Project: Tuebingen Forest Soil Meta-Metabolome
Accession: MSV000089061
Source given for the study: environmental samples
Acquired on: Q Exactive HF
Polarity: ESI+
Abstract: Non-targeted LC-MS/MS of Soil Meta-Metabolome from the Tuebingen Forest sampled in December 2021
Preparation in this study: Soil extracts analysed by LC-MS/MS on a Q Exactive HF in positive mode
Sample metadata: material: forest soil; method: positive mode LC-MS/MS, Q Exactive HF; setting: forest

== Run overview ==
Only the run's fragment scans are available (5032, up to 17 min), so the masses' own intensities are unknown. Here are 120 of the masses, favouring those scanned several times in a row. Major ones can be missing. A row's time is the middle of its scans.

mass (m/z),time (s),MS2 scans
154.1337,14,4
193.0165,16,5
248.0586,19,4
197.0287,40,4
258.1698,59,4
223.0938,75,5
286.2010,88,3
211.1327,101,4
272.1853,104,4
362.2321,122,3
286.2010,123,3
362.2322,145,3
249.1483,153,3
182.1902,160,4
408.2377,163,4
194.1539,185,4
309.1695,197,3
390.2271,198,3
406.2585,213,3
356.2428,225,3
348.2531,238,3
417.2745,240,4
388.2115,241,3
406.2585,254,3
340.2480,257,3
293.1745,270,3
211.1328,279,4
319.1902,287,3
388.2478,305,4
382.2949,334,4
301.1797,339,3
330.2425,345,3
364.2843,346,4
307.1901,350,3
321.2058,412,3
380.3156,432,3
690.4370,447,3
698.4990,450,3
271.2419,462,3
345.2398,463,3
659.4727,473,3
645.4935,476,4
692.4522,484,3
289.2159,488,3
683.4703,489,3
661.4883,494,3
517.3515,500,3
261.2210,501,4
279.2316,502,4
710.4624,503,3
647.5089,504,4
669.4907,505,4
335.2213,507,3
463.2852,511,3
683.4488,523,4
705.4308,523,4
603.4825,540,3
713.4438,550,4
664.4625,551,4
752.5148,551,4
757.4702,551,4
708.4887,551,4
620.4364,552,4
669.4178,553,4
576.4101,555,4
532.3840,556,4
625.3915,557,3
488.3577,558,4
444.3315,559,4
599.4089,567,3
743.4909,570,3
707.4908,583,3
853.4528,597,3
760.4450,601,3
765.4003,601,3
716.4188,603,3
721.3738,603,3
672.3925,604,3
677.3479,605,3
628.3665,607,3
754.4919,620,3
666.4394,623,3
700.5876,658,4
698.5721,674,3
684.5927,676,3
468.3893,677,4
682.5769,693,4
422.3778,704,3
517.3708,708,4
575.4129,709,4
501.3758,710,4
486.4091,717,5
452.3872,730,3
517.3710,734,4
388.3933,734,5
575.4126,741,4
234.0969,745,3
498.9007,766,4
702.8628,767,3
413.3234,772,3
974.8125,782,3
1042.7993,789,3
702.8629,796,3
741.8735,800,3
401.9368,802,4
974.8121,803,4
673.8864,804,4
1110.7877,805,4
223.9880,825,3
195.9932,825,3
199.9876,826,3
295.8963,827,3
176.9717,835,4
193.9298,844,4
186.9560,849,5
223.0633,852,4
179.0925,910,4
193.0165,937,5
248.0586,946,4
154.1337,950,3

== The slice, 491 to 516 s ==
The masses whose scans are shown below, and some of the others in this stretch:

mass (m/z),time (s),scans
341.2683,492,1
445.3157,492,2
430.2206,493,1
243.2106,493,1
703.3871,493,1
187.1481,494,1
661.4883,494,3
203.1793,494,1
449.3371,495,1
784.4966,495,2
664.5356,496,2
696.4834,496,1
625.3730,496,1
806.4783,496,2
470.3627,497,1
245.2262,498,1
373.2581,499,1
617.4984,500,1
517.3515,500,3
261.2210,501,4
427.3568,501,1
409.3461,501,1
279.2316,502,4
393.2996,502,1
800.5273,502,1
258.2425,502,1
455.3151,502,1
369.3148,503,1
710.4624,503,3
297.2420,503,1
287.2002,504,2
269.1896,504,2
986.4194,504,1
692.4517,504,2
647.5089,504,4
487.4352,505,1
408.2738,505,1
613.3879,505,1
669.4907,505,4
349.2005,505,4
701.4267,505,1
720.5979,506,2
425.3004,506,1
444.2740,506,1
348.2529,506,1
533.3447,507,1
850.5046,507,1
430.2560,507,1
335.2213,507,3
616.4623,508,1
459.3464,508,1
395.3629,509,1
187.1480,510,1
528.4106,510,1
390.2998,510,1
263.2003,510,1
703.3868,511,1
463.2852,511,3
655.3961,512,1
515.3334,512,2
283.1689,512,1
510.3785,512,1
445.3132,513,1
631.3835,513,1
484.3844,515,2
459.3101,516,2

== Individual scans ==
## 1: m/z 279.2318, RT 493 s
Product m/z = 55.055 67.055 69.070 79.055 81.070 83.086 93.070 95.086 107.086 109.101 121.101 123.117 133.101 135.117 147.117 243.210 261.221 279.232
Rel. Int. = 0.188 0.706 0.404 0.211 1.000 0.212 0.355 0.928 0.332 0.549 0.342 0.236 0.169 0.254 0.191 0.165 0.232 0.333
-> Composition C18H31O2+; not identified further. Confidence 1.00.
Fragment ions:
- 279.232: C18H31O2+ (precursor)
- 261.221: C18H29O+ (H2O lost)
- 243.210: C18H27+ (2 H2O lost)
- 109.101: C8H13+
- 107.086: C8H11+
- 95.086: C7H11+
- 93.070: C7H9+
- 83.086: C6H11+
- 81.070: C6H9+
- 79.055: C6H7+
- 69.070: C5H9+
- 67.055: C5H7+
- 55.055: C4H7+

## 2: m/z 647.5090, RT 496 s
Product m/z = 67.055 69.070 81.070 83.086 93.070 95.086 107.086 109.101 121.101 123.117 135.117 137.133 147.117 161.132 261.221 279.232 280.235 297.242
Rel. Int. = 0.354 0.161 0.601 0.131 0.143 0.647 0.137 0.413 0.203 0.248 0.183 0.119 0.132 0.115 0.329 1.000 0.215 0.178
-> Ion formula probably C36H71O9+. Another ion of the same compound would help confirm this. Confidence 0.85.
Fragment ions:
- 297.242: C18H33O3+
- 279.232: C18H31O2+
- 261.221: C18H29O+
- 161.132: C12H17+
- 137.133: C10H17+
- 109.101: C8H13+
- 107.086: C8H11+
- 95.086: C7H11+
- 93.070: C7H9+
- 83.086: C6H11+
- 81.070: C6H9+
- 69.070: C5H9+
- 67.055: C5H7+

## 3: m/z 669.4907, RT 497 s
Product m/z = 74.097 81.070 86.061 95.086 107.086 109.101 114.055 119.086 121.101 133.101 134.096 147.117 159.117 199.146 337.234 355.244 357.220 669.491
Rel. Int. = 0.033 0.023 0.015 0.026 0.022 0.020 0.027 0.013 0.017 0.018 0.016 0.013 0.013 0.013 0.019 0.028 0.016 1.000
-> By mass alone: 119.086 C9H11+, 114.055 C5H8NO2+, 109.101 C8H13+, 107.086 C8H11+, 95.086 C7H11+, 86.061 C4H8NO+, 81.070 C6H9+. No confident formula. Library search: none.

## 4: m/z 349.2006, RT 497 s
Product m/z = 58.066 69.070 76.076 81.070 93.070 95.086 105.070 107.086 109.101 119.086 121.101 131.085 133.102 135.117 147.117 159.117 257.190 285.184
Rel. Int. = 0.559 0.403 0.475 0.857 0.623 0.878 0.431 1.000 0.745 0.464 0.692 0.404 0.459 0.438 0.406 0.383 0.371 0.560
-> Ion C20H29O5+, likely [M+H]+ of C20H28O5; structure open. Confidence 0.83.
Fragment ions:
- 257.190: C18H25O+ (C2H4O4 lost)
- 119.086: C9H11+
- 109.101: C8H13+
- 107.086: C8H11+
- 105.070: C8H9+
- 95.086: C7H11+
- 93.070: C7H9+
- 81.070: C6H9+
- 69.070: C5H9+

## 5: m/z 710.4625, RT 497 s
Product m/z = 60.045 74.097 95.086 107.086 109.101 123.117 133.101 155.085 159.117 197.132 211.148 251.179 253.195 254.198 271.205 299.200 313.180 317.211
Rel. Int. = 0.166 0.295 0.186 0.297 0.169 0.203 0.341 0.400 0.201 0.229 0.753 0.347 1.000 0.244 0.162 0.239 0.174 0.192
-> Ranked ion formulas (unconfirmed): C42H64NO8+, score 0.55. Top candidate: [M+H]+ of C42H63NO8. Assuming C42H64NO8+: assigned ions: 317.211 C20H29O3+, 313.180 C20H25O3+, 299.200 C20H27O2+, 271.205 C19H27O+, 253.195 C19H25+, 251.179 C19H23+, 211.148 C16H19+, 197.132 C15H17+, 155.085 C12H11+, 109.101 C8H13+, 107.086 C8H11+, 95.086 C7H11+, 74.097 C4H12N+, 60.045 C2H6NO+. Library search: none.

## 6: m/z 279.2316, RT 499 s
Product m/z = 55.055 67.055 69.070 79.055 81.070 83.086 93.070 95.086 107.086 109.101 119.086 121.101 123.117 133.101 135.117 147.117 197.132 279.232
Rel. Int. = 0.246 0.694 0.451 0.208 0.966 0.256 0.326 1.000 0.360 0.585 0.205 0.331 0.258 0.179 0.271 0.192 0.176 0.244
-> Composition C18H31O2+; not identified further. Confidence 1.00.
Fragment ions:
- 279.232: C18H31O2+ (precursor)
- 119.086: C9H11+
- 109.101: C8H13+
- 107.086: C8H11+
- 95.086: C7H11+
- 93.070: C7H9+
- 83.086: C6H11+
- 81.070: C6H9+
- 79.055: C6H7+
- 69.070: C5H9+
- 67.055: C5H7+
- 55.055: C4H7+

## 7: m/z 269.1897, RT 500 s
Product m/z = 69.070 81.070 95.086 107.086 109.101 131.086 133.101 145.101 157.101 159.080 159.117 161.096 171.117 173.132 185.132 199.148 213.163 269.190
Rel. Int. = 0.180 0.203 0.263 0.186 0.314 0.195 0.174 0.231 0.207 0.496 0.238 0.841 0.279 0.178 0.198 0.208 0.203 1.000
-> Composition C19H25O+; not identified further. Confidence 1.00.
Fragment ions:
- 269.190: C19H25O+ (precursor)
- 213.163: C16H21+ (C3H4O lost)
- 199.148: C15H19+ (C4H6O lost)
- 185.132: C14H17+ (C5H8O lost)
- 161.096: C11H13O+
- 159.080: C11H11O+
- 109.101: C8H13+
- 107.086: C8H11+
- 95.086: C7H11+
- 81.070: C6H9+
- 69.070: C5H9+

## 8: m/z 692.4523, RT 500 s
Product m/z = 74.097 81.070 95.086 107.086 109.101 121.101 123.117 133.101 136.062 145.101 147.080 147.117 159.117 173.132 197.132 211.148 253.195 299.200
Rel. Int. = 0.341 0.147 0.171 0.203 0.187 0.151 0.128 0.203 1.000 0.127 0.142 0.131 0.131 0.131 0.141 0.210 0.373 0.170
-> By mass alone: 136.062 C5H6N5+, 109.101 C8H13+, 107.086 C8H11+, 95.086 C7H11+, 81.070 C6H9+, 74.097 C4H12N+. Often a marker: 136.062 (protonated adenine); isomers are possible. No confident formula. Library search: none.

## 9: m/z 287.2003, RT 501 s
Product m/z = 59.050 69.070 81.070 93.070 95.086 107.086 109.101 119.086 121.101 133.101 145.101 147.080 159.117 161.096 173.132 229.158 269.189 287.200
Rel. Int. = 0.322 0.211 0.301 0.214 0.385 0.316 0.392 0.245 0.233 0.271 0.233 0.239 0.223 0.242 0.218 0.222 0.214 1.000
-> Composition C19H27O2+; not identified further. Confidence 1.00.
Fragment ions:
- 287.200: C19H27O2+ (precursor)
- 269.189: C19H25O+ (H2O lost)
- 229.158: C16H21O+ (C3H6O lost)
- 161.096: C11H13O+
- 119.086: C9H11+
- 109.101: C8H13+
- 107.086: C8H11+
- 95.086: C7H11+
- 93.070: C7H9+
- 81.070: C6H9+
- 69.070: C5H9+
- 59.050: C3H7O+

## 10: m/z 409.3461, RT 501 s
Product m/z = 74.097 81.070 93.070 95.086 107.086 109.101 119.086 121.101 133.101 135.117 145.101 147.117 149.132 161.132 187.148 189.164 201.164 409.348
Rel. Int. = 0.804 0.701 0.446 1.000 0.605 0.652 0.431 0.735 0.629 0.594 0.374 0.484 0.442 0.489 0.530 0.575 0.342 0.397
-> Composition C29H45O+; not identified further. Confidence 1.00.
Fragment ions:
- 409.348: C29H45O+ (precursor)
- 201.164: C15H21+
- 189.164: C14H21+
- 187.148: C14H19+
- 161.132: C12H17+
- 149.132: C11H17+
- 119.086: C9H11+
- 109.101: C8H13+
- 107.086: C8H11+
- 95.086: C7H11+
- 93.070: C7H9+
- 81.070: C6H9+

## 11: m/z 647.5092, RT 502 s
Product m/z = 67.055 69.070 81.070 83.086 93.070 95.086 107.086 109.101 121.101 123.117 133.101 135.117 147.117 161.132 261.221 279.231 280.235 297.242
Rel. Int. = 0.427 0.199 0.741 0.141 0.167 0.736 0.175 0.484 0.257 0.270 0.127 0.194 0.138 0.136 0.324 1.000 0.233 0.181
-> Ion formula probably C36H71O9+. Another ion of the same compound would help confirm this. Confidence 0.75.
Fragment ions:
- 297.242: C18H33O3+
- 279.231: C18H31O2+
- 261.221: C18H29O+
- 161.132: C12H17+
- 109.101: C8H13+
- 107.086: C8H11+
- 95.086: C7H11+
- 93.070: C7H9+
- 83.086: C6H11+
- 81.070: C6H9+
- 69.070: C5H9+
- 67.055: C5H7+

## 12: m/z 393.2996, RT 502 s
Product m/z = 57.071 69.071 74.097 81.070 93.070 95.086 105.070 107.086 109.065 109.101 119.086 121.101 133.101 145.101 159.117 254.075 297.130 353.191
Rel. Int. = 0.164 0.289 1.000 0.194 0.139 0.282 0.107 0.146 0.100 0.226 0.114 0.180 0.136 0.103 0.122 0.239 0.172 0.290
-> Ion formula probably C24H41O4+. Confidence 0.87.
Fragment ions:
- 119.086: C9H11+
- 109.101: C8H13+
- 109.065: C7H9O+
- 107.086: C8H11+
- 105.070: C8H9+
- 95.086: C7H11+
- 93.070: C7H9+
- 81.070: C6H9+
- 69.071: C5H9+
- 57.071: C4H9+

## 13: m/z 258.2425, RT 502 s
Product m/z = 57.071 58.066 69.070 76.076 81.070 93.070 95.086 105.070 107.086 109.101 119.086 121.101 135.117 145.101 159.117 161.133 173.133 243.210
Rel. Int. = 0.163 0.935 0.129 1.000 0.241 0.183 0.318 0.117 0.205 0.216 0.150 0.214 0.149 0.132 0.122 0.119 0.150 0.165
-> Ion C15H32NO2+, likely [M+H]+ of C15H31NO2; structure open. Confidence 0.92.
Fragment ions:
- 119.086: C9H11+
- 109.101: C8H13+
- 107.086: C8H11+
- 105.070: C8H9+
- 95.086: C7H11+
- 93.070: C7H9+
- 81.070: C6H9+
- 76.076: C3H10NO+
- 69.070: C5H9+
- 58.066: C3H8N+
- 57.071: C4H9+

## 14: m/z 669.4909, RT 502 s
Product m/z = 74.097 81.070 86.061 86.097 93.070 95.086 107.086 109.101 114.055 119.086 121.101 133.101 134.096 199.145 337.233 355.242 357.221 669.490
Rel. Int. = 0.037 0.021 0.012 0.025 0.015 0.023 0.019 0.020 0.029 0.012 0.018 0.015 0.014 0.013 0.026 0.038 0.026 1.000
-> By mass alone: 134.096 C9H12N+, 119.086 C9H11+, 114.055 C5H8NO2+, 109.101 C8H13+, 107.086 C8H11+, 95.086 C7H11+, 93.070 C7H9+, 86.097 C5H12N+, 86.061 C4H8NO+, 81.070 C6H9+, 74.097 C4H12N+. Often a marker: 86.097 (leucine or isoleucine immonium); isomers are possible. No confident formula. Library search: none.

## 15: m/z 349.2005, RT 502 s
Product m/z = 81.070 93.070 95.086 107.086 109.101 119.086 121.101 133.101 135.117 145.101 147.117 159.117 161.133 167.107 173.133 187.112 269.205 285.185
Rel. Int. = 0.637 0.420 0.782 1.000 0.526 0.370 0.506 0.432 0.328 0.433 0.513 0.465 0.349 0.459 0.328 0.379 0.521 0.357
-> Ion C20H29O5+, likely [M+H]+ of C20H28O5; structure open. Confidence 0.84.
Fragment ions:
- 285.185: C19H25O2+ (CH2O2 + H2O lost)
- 187.112: C13H15O+
- 167.107: C10H15O2+
- 161.133: C12H17+
- 119.086: C9H11+
- 109.101: C8H13+
- 107.086: C8H11+
- 95.086: C7H11+
- 93.070: C7H9+
- 81.070: C6H9+

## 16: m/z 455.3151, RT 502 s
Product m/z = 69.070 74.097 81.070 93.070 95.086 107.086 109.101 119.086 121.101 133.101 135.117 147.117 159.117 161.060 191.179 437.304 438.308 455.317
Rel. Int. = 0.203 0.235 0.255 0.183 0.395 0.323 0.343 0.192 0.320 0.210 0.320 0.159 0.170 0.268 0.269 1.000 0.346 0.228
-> Ion C29H43O4+, likely [M+H]+ of C29H42O4; structure open. Confidence 0.84.
Fragment ions:
- 455.317: C29H43O4+ (precursor)
- 191.179: C14H23+
- 161.060: C10H9O2+
- 119.086: C9H11+
- 109.101: C8H13+
- 107.086: C8H11+
- 95.086: C7H11+
- 93.070: C7H9+
- 81.070: C6H9+
- 69.070: C5H9+

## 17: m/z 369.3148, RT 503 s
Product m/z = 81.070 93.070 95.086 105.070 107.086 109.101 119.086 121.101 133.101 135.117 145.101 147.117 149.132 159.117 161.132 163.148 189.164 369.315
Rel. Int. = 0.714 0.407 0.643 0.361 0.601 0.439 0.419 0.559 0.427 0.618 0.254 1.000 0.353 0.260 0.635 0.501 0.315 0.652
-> Composition C26H41O+; not identified further. Confidence 0.99.
Fragment ions:
- 369.315: C26H41O+ (precursor)
- 189.164: C14H21+
- 163.148: C12H19+
- 161.132: C12H17+
- 149.132: C11H17+
- 119.086: C9H11+
- 109.101: C8H13+
- 107.086: C8H11+
- 105.070: C8H9+
- 95.086: C7H11+
- 93.070: C7H9+
- 81.070: C6H9+

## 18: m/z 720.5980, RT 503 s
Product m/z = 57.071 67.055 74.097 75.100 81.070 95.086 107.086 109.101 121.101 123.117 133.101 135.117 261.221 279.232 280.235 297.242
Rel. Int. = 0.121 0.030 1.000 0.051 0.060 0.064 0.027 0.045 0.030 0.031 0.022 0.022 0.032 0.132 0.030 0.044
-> Ranked ion formulas (unconfirmed): C40H82NO9+, score 0.71. Assuming C40H82NO9+: fragments: 297.242 C18H33O3+, 279.232 C18H31O2+, 109.101 C8H13+, 95.086 C7H11+, 81.070 C6H9+, 74.097 C4H12N+, 57.071 C4H9+. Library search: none.

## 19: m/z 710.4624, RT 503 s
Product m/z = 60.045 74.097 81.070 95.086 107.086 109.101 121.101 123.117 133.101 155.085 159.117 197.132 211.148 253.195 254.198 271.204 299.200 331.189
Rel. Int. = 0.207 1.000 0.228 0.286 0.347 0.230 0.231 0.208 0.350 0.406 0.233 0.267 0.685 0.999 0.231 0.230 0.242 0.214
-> By mass alone: 155.085 C12H11+, 109.101 C8H13+, 107.086 C8H11+, 95.086 C7H11+, 81.070 C6H9+, 74.097 C4H12N+. No confident formula. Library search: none.

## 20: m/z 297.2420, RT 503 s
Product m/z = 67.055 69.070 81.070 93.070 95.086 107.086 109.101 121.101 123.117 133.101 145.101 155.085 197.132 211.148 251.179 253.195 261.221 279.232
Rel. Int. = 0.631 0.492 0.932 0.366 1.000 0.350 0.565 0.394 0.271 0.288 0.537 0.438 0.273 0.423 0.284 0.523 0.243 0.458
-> Tentatively the lipid FA 18:1;O2 (C18H34O4, [M+H-H2O]+). Confidence 0.53.
Fragment ions:
- 279.232: C18H31O2+ (H2O lost)
- 261.221: C18H29O+ (2 H2O lost)
- 109.101: C8H13+
- 107.086: C8H11+
- 95.086: C7H11+
- 93.070: C7H9+
- 81.070: C6H9+
- 69.070: C5H9+
- 67.055: C5H7+

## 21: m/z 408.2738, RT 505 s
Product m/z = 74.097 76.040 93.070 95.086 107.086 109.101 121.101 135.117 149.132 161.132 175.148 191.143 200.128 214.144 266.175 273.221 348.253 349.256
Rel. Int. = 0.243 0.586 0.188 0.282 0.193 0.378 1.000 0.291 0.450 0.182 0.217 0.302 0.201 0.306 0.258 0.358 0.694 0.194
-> Ion C23H38NO5+, likely [M+H]+ of C23H37NO5; structure open. Confidence 0.95.
Fragment ions:
- 273.221: C19H29O+
- 266.175: C15H24NO3+
- 214.144: C11H20NO3+
- 200.128: C10H18NO3+
- 191.143: C13H19O+
- 175.148: C13H19+
- 161.132: C12H17+
- 149.132: C11H17+
- 109.101: C8H13+
- 107.086: C8H11+
- 95.086: C7H11+
- 93.070: C7H9+
- 76.040: C2H6NO2+
- 74.097: C4H12N+

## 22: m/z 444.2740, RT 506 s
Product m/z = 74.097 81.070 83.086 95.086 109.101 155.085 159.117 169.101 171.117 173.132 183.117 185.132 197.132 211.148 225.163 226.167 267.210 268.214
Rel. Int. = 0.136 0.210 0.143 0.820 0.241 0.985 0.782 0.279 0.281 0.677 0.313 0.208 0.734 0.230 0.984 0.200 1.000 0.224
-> Composition C26H38NO5+; not identified further. Confidence 0.92.
Fragment ions:
- 267.210: C20H27+
- 225.163: C17H21+
- 211.148: C16H19+
- 197.132: C15H17+
- 185.132: C14H17+
- 183.117: C14H15+
- 169.101: C13H13+
- 155.085: C12H11+
- 109.101: C8H13+
- 95.086: C7H11+
- 83.086: C6H11+
- 81.070: C6H9+
- 74.097: C4H12N+

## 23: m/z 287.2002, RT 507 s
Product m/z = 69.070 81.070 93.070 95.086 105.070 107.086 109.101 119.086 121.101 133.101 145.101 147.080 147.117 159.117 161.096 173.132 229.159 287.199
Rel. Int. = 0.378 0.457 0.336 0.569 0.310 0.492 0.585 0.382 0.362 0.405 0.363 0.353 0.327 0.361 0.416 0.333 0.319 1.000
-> Composition C19H27O2+; not identified further. Confidence 1.00.
Fragment ions:
- 287.199: C19H27O2+ (precursor)
- 229.159: C16H21O+ (C3H6O lost)
- 161.096: C11H13O+
- 119.086: C9H11+
- 109.101: C8H13+
- 107.086: C8H11+
- 105.070: C8H9+
- 95.086: C7H11+
- 93.070: C7H9+
- 81.070: C6H9+
- 69.070: C5H9+

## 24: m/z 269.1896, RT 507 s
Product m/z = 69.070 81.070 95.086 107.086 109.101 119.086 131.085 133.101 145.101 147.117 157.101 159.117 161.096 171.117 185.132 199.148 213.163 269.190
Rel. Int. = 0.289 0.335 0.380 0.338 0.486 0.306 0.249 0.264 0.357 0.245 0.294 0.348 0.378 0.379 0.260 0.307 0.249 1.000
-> Composition C19H25O+; not identified further. Possibly formed in the source. Confidence 1.00.
Fragment ions:
- 269.190: C19H25O+ (precursor)
- 213.163: C16H21+ (C3H4O lost)
- 199.148: C15H19+ (C4H6O lost)
- 185.132: C14H17+ (C5H8O lost)
- 161.096: C11H13O+
- 119.086: C9H11+
- 109.101: C8H13+
- 107.086: C8H11+
- 95.086: C7H11+
- 81.070: C6H9+
- 69.070: C5H9+

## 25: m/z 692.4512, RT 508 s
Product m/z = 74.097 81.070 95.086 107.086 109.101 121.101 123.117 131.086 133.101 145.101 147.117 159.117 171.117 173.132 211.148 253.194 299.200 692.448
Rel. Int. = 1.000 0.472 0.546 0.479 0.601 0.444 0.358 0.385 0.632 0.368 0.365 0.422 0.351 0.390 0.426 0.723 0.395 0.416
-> By mass alone: 109.101 C8H13+, 107.086 C8H11+, 95.086 C7H11+, 81.070 C6H9+, 74.097 C4H12N+. No confident formula. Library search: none.

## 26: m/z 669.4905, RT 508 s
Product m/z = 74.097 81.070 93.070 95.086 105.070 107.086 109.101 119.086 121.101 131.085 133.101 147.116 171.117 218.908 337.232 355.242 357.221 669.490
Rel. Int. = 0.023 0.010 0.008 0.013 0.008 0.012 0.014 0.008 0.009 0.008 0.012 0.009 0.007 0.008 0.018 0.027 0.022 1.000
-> Ion formula probably C36H70NaO9+. A better scan would help confirm this. Confidence 0.86.
Fragment ions:
- 669.490: C36H70NaO9+ (precursor)
- 119.086: C9H11+
- 109.101: C8H13+
- 107.086: C8H11+
- 105.070: C8H9+
- 95.086: C7H11+
- 93.070: C7H9+
- 81.070: C6H9+

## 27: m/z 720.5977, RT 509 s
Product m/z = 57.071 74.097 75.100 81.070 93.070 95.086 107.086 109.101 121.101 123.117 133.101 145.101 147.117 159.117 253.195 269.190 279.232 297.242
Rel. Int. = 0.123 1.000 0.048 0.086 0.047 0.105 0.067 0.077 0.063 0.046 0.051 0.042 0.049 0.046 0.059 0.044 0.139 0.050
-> Ranked ion formulas (unconfirmed): C40H82NO9+, score 0.87. Assuming C40H82NO9+: assigned product ions: 297.242 C18H33O3+, 279.232 C18H31O2+, 269.190 C19H25O+, 253.195 C19H25+, 109.101 C8H13+, 107.086 C8H11+, 95.086 C7H11+, 93.070 C7H9+, 81.070 C6H9+, 74.097 C4H12N+, 57.071 C4H9+. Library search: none.

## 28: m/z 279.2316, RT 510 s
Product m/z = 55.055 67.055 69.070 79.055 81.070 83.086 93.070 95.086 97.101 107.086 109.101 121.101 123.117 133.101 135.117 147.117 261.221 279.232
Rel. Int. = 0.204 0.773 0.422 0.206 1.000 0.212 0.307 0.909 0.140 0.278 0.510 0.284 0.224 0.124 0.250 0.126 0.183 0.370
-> Comes out with scan 20, and the two masses fit one molecule, C18H34O4, as [M+H-H2O]+ there and [M+H-2H2O]+ here. That would make the ion C18H31O2+.
Fragment ions:
- 279.232: C18H31O2+ (precursor)
- 261.221: C18H29O+ (H2O lost)
- 109.101: C8H13+
- 107.086: C8H11+
- 97.101: C7H13+
- 95.086: C7H11+
- 93.070: C7H9+
- 83.086: C6H11+
- 81.070: C6H9+
- 79.055: C6H7+
- 69.070: C5H9+
- 67.055: C5H7+
- 55.055: C4H7+

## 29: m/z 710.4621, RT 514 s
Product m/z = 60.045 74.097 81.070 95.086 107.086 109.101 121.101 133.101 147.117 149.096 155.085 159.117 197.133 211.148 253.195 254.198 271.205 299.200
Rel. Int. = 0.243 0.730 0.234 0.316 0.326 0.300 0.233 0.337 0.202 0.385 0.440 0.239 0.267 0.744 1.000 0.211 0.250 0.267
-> By mass alone: 155.085 C12H11+, 109.101 C8H13+, 107.086 C8H11+, 95.086 C7H11+, 81.070 C6H9+, 74.097 C4H12N+. No confident formula. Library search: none.

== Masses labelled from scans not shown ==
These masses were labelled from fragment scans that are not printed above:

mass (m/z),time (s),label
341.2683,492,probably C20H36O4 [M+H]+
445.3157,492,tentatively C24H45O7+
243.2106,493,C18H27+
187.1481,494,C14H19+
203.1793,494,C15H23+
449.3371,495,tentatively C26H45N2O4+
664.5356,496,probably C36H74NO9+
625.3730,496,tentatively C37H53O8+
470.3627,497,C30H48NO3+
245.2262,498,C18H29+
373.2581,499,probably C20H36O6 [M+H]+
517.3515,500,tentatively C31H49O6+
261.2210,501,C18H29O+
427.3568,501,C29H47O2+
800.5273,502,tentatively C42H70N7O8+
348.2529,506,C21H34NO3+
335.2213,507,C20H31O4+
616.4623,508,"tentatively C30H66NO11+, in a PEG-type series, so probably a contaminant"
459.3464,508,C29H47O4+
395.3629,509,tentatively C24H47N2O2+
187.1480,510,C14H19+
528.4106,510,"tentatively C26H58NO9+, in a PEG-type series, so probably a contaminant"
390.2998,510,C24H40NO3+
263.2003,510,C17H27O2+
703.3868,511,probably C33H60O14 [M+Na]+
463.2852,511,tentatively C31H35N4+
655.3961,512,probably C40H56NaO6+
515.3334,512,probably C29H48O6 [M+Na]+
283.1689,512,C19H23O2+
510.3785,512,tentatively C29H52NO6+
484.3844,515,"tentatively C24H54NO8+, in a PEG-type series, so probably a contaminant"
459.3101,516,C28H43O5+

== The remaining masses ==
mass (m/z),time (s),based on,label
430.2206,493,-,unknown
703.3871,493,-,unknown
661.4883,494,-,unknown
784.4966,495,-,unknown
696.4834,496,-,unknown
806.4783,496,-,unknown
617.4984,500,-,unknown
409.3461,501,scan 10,C29H45O+
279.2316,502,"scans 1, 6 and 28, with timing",probably [M+H-2H2O]+ of the molecule that gives 297.2420 (tentatively FA 18:1;O2)
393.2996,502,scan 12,tentatively C24H41O4+
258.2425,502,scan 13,probably C15H31NO2 [M+H]+
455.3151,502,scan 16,probably C29H42O4 [M+H]+
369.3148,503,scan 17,C26H41O+
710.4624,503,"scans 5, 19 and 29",unknown
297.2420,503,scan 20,"tentatively FA 18:1;O2, C18H34O4 [M+H-H2O]+"
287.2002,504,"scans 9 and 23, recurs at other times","C19H27O2+ (perhaps background, or a peak's tail)"
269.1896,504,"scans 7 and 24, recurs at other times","C19H25O+ (perhaps background, or a peak's tail)"
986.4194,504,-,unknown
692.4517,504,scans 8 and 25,unknown
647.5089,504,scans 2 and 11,tentatively C36H71O9+
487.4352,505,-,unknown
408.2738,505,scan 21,probably C23H37NO5 [M+H]+
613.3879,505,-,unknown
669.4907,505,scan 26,tentatively C36H70NaO9+
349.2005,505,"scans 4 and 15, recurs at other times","probably C20H28O5 [M+H]+ (perhaps background, or a peak's tail)"
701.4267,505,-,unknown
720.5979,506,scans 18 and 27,unknown
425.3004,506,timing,probably [M+NH4]+ of the molecule that gives 408.2738 (C23H37NO5)
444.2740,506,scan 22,C26H38NO5+
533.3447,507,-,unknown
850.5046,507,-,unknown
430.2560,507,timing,probably [M+Na]+ of the molecule that gives 408.2738 (C23H37NO5)
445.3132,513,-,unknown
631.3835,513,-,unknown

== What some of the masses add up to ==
- At 503 s, 2 masses probably come from one molecule, tentatively FA 18:1;O2 (C18H34O4): 297.2420 [M+H-H2O]+ and 279.2316 [M+H-2H2O]+.
- At 505 s, 3 masses probably come from one molecule, C23H37NO5: 408.2738 [M+H]+, 430.2560 [M+Na]+ and 425.3004 [M+NH4]+.